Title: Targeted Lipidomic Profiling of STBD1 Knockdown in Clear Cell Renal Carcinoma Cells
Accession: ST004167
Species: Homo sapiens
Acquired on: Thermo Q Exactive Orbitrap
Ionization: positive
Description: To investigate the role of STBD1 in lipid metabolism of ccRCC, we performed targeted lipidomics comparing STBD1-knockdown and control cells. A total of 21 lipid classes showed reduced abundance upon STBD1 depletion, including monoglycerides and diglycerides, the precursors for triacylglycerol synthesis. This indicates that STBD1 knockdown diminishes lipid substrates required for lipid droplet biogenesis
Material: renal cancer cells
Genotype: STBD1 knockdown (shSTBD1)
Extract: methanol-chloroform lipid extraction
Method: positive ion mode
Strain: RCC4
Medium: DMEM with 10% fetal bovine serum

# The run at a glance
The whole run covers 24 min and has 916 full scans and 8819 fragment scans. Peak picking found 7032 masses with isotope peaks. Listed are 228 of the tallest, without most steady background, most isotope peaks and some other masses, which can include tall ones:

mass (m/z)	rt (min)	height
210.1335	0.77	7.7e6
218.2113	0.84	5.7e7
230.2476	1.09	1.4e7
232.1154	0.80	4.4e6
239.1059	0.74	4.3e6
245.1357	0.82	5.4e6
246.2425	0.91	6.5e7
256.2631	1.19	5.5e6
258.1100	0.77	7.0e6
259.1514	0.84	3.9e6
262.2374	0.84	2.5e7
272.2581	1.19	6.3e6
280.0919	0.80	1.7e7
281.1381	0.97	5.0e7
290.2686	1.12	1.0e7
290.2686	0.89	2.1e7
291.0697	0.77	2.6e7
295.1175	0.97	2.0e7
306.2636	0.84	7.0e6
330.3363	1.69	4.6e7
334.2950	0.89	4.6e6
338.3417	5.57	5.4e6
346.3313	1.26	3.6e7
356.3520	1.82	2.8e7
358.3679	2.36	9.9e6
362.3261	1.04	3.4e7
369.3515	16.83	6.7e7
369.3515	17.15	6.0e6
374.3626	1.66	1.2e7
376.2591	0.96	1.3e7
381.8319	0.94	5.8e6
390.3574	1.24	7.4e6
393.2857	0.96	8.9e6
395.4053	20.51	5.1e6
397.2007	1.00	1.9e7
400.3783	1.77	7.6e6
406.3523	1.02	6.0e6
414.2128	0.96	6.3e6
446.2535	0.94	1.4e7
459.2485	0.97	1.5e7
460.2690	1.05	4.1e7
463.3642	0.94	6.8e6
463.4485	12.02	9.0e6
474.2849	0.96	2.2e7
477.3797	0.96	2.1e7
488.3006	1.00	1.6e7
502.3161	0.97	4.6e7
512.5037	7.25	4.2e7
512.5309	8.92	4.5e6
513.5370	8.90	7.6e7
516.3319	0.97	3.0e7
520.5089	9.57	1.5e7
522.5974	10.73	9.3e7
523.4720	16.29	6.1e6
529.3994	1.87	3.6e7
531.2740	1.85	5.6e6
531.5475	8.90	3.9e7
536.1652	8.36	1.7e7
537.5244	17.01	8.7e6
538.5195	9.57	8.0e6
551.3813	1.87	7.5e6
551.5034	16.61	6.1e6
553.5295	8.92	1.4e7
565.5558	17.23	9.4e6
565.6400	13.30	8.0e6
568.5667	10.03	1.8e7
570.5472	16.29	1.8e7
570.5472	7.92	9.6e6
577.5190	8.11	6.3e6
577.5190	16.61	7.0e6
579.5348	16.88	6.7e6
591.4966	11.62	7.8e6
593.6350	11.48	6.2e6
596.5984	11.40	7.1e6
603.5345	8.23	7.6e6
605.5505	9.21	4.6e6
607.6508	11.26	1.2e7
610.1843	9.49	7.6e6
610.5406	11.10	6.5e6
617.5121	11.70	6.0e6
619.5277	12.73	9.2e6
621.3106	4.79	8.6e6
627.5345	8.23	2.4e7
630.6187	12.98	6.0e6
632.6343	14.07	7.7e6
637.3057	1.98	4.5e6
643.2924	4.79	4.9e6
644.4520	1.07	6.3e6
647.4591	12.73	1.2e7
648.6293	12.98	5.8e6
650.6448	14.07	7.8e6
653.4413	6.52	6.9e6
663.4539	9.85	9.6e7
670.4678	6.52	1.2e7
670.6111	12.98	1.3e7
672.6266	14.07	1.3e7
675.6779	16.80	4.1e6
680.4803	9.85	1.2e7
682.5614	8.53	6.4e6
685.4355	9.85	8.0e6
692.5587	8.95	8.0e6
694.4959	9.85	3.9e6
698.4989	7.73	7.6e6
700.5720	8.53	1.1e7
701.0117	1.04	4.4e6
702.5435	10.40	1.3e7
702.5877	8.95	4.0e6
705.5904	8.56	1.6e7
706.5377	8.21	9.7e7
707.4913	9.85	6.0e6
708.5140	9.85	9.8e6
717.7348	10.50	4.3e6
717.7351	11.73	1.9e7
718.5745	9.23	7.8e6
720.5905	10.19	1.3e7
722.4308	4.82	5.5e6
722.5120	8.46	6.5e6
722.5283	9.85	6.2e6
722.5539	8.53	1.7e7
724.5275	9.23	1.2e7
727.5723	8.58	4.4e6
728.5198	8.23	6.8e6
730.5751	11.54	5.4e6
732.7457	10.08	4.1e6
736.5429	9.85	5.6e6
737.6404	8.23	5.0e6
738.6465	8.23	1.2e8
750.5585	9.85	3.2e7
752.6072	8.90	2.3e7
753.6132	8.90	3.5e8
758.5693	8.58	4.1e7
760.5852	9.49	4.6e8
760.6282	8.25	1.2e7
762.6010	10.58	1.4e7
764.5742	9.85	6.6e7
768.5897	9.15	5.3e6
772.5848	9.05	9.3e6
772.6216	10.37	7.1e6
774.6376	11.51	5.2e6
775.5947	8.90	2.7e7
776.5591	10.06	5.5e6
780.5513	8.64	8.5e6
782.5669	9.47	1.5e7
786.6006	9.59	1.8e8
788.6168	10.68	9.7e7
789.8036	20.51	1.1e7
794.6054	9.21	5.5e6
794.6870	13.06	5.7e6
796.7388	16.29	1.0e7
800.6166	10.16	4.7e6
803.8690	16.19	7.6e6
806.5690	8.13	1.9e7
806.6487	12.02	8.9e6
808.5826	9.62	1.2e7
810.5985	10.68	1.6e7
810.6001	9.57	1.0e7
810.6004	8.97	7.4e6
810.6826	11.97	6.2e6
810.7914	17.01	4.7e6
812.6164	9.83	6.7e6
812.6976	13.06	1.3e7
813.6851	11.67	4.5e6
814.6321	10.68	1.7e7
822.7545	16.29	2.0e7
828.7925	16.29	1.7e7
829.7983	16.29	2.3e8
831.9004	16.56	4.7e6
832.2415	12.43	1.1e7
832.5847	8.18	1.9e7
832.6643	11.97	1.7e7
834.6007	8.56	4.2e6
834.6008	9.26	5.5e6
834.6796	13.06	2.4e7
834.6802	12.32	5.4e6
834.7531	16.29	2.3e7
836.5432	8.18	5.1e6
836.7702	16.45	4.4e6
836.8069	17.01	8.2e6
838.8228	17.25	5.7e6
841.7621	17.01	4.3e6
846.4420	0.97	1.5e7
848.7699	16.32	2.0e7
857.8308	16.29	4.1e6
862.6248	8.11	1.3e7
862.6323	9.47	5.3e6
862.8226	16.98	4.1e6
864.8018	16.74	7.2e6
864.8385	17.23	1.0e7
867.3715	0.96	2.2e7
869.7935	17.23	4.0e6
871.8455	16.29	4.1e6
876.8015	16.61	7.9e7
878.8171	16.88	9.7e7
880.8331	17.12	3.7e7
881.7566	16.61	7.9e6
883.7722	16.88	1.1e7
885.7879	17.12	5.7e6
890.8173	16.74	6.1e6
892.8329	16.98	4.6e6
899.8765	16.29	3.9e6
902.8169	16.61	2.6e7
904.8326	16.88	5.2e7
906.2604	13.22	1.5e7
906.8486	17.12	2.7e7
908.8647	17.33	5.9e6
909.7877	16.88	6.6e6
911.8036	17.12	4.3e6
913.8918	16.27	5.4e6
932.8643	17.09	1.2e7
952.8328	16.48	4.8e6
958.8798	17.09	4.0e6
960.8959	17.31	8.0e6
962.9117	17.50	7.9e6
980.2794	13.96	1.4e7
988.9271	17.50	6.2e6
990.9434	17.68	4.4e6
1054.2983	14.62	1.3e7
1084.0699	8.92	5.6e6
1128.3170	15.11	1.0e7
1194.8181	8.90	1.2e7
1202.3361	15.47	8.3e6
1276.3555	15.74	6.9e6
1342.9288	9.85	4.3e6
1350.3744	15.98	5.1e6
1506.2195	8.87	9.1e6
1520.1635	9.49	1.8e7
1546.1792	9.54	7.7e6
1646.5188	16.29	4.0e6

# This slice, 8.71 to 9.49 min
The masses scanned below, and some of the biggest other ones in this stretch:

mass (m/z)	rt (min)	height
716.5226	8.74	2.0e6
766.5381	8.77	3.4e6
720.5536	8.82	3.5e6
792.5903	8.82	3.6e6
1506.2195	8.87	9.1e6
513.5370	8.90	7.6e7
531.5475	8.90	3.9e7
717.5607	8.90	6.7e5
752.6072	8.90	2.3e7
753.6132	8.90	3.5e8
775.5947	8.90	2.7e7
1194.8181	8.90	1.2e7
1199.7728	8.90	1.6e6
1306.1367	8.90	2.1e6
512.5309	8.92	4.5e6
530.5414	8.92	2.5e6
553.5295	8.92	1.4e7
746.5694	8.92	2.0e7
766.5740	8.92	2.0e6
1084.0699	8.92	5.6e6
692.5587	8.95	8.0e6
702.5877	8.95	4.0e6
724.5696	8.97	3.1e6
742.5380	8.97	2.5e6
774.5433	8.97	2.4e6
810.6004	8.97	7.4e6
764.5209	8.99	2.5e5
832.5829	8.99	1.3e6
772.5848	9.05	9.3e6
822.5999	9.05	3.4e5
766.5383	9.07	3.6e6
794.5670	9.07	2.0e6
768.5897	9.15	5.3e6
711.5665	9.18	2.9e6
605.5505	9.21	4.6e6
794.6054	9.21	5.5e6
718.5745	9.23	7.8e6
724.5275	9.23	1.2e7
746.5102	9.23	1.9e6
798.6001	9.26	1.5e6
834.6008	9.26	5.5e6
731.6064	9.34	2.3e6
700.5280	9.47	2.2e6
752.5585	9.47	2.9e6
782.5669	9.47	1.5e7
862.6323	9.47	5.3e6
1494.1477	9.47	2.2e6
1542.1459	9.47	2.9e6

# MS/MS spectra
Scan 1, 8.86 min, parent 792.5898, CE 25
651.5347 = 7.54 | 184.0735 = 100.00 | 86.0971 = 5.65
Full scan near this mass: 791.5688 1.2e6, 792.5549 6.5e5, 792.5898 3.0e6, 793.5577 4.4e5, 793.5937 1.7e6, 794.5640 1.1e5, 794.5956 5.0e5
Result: Lipid: PC O-38:6 (C46H82NO7P, [M+H]+).
Assigned peaks: 86.0971 C5H12N+; 184.0735 C5H15NO4P+; 651.5347 C36H76O7P+

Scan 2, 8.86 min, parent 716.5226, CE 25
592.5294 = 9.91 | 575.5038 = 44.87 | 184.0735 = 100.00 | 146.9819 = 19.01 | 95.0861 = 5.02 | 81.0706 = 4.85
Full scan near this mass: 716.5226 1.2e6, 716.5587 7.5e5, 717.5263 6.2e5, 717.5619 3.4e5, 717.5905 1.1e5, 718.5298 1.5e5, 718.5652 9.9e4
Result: Ion formula C39H75NO8P+; adduct and structure open. Estimated probability 1.00.
Assigned peaks: 81.0706 C6H9+; 95.0861 C7H11+; 184.0735 C5H15NO4P+

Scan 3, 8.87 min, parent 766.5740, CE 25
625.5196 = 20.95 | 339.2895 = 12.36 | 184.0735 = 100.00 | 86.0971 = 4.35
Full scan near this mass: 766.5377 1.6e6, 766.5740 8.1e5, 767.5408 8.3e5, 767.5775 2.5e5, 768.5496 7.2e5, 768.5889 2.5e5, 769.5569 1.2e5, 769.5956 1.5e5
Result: Ion formula C44H81NO7P+; adduct and structure open. Estimated probability 0.90.
Assigned peaks: 86.0971 C5H12N+; 184.0735 C5H15NO4P+; 625.5196 C34H74O7P+

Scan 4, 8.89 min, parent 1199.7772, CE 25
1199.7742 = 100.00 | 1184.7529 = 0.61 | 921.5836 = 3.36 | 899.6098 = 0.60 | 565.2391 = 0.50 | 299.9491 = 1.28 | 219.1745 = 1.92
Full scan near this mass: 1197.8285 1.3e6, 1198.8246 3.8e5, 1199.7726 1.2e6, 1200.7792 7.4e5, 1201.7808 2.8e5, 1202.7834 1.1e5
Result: Best ion formula, uncertain: C73H108NaO12+.

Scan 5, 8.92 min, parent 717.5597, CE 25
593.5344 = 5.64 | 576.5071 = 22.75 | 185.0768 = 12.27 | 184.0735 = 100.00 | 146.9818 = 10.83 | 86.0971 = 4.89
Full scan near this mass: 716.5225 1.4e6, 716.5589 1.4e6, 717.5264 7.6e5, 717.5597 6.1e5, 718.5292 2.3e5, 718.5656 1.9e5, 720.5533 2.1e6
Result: Likely the lipid PC O-32:2 (C40H78NO7P, [M+H]+). The selected precursor is its M+1 isotope peak. Estimated probability 0.80. The spectrum may be mixed.

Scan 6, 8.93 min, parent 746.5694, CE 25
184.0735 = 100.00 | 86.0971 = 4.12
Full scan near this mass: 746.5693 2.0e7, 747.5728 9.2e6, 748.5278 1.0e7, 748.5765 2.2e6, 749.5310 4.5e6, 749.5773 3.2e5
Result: C41H81NO8P+; most likely C41H80NO8P as [M+H]+. No structure assigned. Estimated probability 0.93. Class: Glycerophospholipids.
Assigned peaks: 86.0971 C5H12N+; 184.0735 C5H15NO4P+

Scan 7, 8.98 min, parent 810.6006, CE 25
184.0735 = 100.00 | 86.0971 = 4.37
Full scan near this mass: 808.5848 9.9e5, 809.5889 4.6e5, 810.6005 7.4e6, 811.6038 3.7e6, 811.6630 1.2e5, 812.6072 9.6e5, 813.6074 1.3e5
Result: C46H85NO8P+; most likely C46H84NO8P as [M+H]+. No structure assigned. Estimated probability 1.00. Class: Glycerophospholipids.
Assigned peaks: 86.0971 C5H12N+; 184.0735 C5H15NO4P+

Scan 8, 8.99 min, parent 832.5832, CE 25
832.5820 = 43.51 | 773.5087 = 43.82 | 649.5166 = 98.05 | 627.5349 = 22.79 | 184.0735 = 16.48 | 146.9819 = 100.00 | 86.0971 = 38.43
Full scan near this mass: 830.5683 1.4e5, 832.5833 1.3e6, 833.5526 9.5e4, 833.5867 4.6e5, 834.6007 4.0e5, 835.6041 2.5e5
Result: Elutes with scan 7, and the two masses fit one molecule, C46H84NO8P, as [M+H]+ there and [M+Na]+ here. So this ion is probably C46H84NNaO8P+.
Assigned peaks: 86.0971 C5H12N+; 146.9819 C2H5NaO4P+; 627.5349 C39H72NaO4+; 832.5820 precursor

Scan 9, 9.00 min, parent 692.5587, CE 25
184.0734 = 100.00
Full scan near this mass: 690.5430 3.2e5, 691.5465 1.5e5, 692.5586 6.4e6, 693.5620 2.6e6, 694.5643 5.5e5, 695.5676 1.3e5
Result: [M+H]+ of PC O-30:0, C38H78NO7P. Estimated probability 0.96.
Assigned peaks: 184.0734 C5H15NO4P+

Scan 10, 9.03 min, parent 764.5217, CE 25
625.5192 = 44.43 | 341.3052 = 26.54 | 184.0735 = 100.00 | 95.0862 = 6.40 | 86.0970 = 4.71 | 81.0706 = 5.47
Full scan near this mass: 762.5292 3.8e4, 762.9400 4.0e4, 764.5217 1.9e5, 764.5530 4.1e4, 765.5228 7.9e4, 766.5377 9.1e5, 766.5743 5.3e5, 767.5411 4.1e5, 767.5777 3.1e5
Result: Ion formula C41H76NNaO8P+; adduct and structure open. Estimated probability 0.97. Class: Glycerophospholipids. Another ion of the same compound would help confirm this.
Assigned peaks: 81.0706 C6H9+; 86.0970 C5H12N+; 95.0862 C7H11+

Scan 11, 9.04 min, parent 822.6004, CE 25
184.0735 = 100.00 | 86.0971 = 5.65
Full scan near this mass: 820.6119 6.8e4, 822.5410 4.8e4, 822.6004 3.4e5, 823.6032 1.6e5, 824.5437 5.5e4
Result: Ion formula C47H85NO8P+; adduct and structure open. Estimated probability 0.99. Class: Glycerophospholipids.
Assigned peaks: 86.0971 C5H12N+; 184.0735 C5H15NO4P+

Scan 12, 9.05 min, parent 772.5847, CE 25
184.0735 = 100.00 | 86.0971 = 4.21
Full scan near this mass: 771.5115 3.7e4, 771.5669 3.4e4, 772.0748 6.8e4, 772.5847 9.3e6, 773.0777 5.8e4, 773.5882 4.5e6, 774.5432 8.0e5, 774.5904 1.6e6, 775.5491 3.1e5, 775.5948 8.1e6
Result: C43H83NO8P+; most likely C43H82NO8P as [M+H]+. No structure assigned. Estimated probability 0.99.
Assigned peaks: 86.0971 C5H12N+; 184.0735 C5H15NO4P+

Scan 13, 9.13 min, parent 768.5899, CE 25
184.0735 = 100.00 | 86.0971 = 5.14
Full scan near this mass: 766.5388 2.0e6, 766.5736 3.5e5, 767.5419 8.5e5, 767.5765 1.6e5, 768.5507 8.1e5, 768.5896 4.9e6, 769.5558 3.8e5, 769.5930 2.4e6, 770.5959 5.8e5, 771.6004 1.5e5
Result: Ion formula C44H83NO7P+; adduct and structure open. Estimated probability 0.96. Class: Glycerophospholipids.
Assigned peaks: 86.0971 C5H12N+; 184.0735 C5H15NO4P+

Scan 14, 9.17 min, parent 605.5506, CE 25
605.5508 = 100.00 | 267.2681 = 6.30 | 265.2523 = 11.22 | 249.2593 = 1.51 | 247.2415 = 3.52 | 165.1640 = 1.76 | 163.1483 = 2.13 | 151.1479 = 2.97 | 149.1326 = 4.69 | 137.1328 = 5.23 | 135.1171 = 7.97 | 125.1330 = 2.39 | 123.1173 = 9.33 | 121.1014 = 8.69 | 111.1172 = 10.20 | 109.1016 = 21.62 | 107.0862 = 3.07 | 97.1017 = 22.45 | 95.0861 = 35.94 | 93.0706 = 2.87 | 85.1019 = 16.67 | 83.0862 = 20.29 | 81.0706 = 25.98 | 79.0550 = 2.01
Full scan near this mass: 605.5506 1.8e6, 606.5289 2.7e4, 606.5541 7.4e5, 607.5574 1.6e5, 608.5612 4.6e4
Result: Ion formula C39H73O4+; adduct and structure open. Estimated probability 1.00.
Assigned peaks: 79.0550 C6H7+; 81.0706 C6H9+; 83.0862 C6H11+; 85.1019 C6H13+; 93.0706 C7H9+; 95.0861 C7H11+; 97.1017 C7H13+; 107.0862 C8H11+; 109.1016 C8H13+; 111.1172 C8H15+; 121.1014 C9H13+; 123.1173 C9H15+; 125.1330 C9H17+; 135.1171 C10H15+; 137.1328 C10H17+; 149.1326 C11H17+; 151.1479 C11H19+; 163.1483 C12H19+; 165.1640 C12H21+; 249.2593 C18H33+; 605.5508 precursor

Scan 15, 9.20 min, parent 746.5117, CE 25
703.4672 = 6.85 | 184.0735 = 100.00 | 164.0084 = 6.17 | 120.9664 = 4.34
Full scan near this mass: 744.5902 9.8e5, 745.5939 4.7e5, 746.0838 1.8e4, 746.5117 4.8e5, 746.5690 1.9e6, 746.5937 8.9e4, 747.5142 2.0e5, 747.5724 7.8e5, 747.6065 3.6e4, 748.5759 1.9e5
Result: Ion formula C41H74NNaO7P+; adduct and structure open. Another ion of the same compound would help confirm this. Estimated probability 0.98.
Assigned peaks: 164.0084 C2H8NNaO4P+

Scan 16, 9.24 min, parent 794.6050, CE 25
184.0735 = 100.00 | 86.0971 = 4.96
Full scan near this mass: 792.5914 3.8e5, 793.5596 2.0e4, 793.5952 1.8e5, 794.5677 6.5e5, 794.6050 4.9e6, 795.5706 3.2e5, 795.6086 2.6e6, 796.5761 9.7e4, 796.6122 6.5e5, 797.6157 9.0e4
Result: C46H85NO7P+; most likely C46H84NO7P as [M+H]+. No structure assigned. Estimated probability 0.96.
Assigned peaks: 86.0971 C5H12N+; 184.0735 C5H15NO4P+

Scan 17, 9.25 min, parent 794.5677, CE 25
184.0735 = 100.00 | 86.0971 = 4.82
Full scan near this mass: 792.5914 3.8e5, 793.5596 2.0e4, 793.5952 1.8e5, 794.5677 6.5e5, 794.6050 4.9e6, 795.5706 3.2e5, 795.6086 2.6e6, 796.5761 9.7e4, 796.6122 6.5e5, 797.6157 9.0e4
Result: Elutes with scan 12, and together they fit one molecule, C43H82NO8P, as [M+H]+ there and [M+Na]+ here. That would make the ion C43H82NNaO8P+.
Assigned peaks: 86.0971 C5H12N+

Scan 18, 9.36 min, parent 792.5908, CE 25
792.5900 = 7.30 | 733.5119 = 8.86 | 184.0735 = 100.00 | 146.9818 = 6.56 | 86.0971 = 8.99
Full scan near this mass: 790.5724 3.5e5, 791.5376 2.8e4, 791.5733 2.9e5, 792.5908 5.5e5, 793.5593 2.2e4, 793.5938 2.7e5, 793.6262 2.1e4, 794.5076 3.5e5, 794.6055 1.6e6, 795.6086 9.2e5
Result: [M+H]+ of PC O-38:6, C46H82NO7P. Estimated probability 0.92.
Assigned peaks: 86.0971 C5H12N+; 184.0735 C5H15NO4P+; 792.5900 precursor

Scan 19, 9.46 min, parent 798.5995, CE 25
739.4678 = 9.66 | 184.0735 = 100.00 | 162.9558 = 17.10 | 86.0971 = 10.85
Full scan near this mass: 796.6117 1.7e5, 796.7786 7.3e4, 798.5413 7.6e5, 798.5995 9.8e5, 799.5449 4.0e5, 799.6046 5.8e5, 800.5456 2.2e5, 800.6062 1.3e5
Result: Ion formula C45H85NO8P+; adduct and structure open. Estimated probability 1.00. Class: Glycerophospholipids.
Assigned peaks: 86.0971 C5H12N+; 184.0735 C5H15NO4P+

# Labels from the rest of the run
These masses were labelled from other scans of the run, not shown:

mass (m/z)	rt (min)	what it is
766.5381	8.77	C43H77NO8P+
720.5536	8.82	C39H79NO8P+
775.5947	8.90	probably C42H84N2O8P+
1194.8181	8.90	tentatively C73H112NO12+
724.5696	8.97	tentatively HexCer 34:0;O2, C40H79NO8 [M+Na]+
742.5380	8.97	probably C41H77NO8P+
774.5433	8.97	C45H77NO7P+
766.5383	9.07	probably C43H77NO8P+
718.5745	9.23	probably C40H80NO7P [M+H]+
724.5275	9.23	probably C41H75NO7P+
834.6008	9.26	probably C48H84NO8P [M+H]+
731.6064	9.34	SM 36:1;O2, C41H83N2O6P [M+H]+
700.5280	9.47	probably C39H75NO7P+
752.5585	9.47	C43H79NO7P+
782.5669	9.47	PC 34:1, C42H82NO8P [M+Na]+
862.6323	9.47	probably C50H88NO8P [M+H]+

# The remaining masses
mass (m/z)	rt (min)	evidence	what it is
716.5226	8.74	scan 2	C39H75NO8P+
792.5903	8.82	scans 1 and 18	PC O-38:6, C46H82NO7P [M+H]+
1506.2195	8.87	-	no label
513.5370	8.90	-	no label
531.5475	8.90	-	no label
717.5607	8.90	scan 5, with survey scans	probably an isotope peak of 716.5585
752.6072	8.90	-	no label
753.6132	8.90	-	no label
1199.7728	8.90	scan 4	tentatively C73H108NaO12+
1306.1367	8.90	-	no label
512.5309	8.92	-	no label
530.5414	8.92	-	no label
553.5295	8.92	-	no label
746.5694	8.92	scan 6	probably C41H80NO8P [M+H]+
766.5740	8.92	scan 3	C44H81NO7P+
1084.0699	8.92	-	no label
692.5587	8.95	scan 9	PC O-30:0, C38H78NO7P [M+H]+
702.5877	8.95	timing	probably [M+H]+ of the molecule that gives 724.5696 (tentatively HexCer 34:0;O2)
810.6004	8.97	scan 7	probably C46H84NO8P [M+H]+
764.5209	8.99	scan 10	probably C41H76NNaO8P+
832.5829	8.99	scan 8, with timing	probably [M+Na]+ of the molecule that gives 810.6004 (C46H84NO8P)
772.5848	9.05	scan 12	probably C43H82NO8P [M+H]+
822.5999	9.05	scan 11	C47H85NO8P+
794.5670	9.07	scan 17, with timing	probably [M+Na]+ of the molecule that gives 772.5848 (C43H82NO8P)
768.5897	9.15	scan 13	C44H83NO7P+
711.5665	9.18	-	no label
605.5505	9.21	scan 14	C39H73O4+
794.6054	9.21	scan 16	probably C46H84NO7P [M+H]+
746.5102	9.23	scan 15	probably C41H74NNaO7P+
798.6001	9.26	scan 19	C45H85NO8P+
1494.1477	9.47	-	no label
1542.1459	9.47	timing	probably [2M+Na]+ of the molecule that gives 782.5669 (PC 34:1)

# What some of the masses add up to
- At 8.97 min, 2 masses probably come from one molecule, tentatively HexCer 34:0;O2 (C40H79NO8): 724.5696 [M+Na]+ and 702.5877 [M+H]+.
- At 8.97 min, 2 masses probably come from one molecule, C46H84NO8P: 810.6004 [M+H]+ and 832.5829 [M+Na]+.
- At 9.05 min, 2 masses probably come from one molecule, C43H82NO8P: 772.5848 [M+H]+ and 794.5670 [M+Na]+.
- At 9.47 min, 2 masses probably come from one molecule, PC 34:1 (C42H82NO8P): 782.5669 [M+Na]+ and 1542.1459 [2M+Na]+.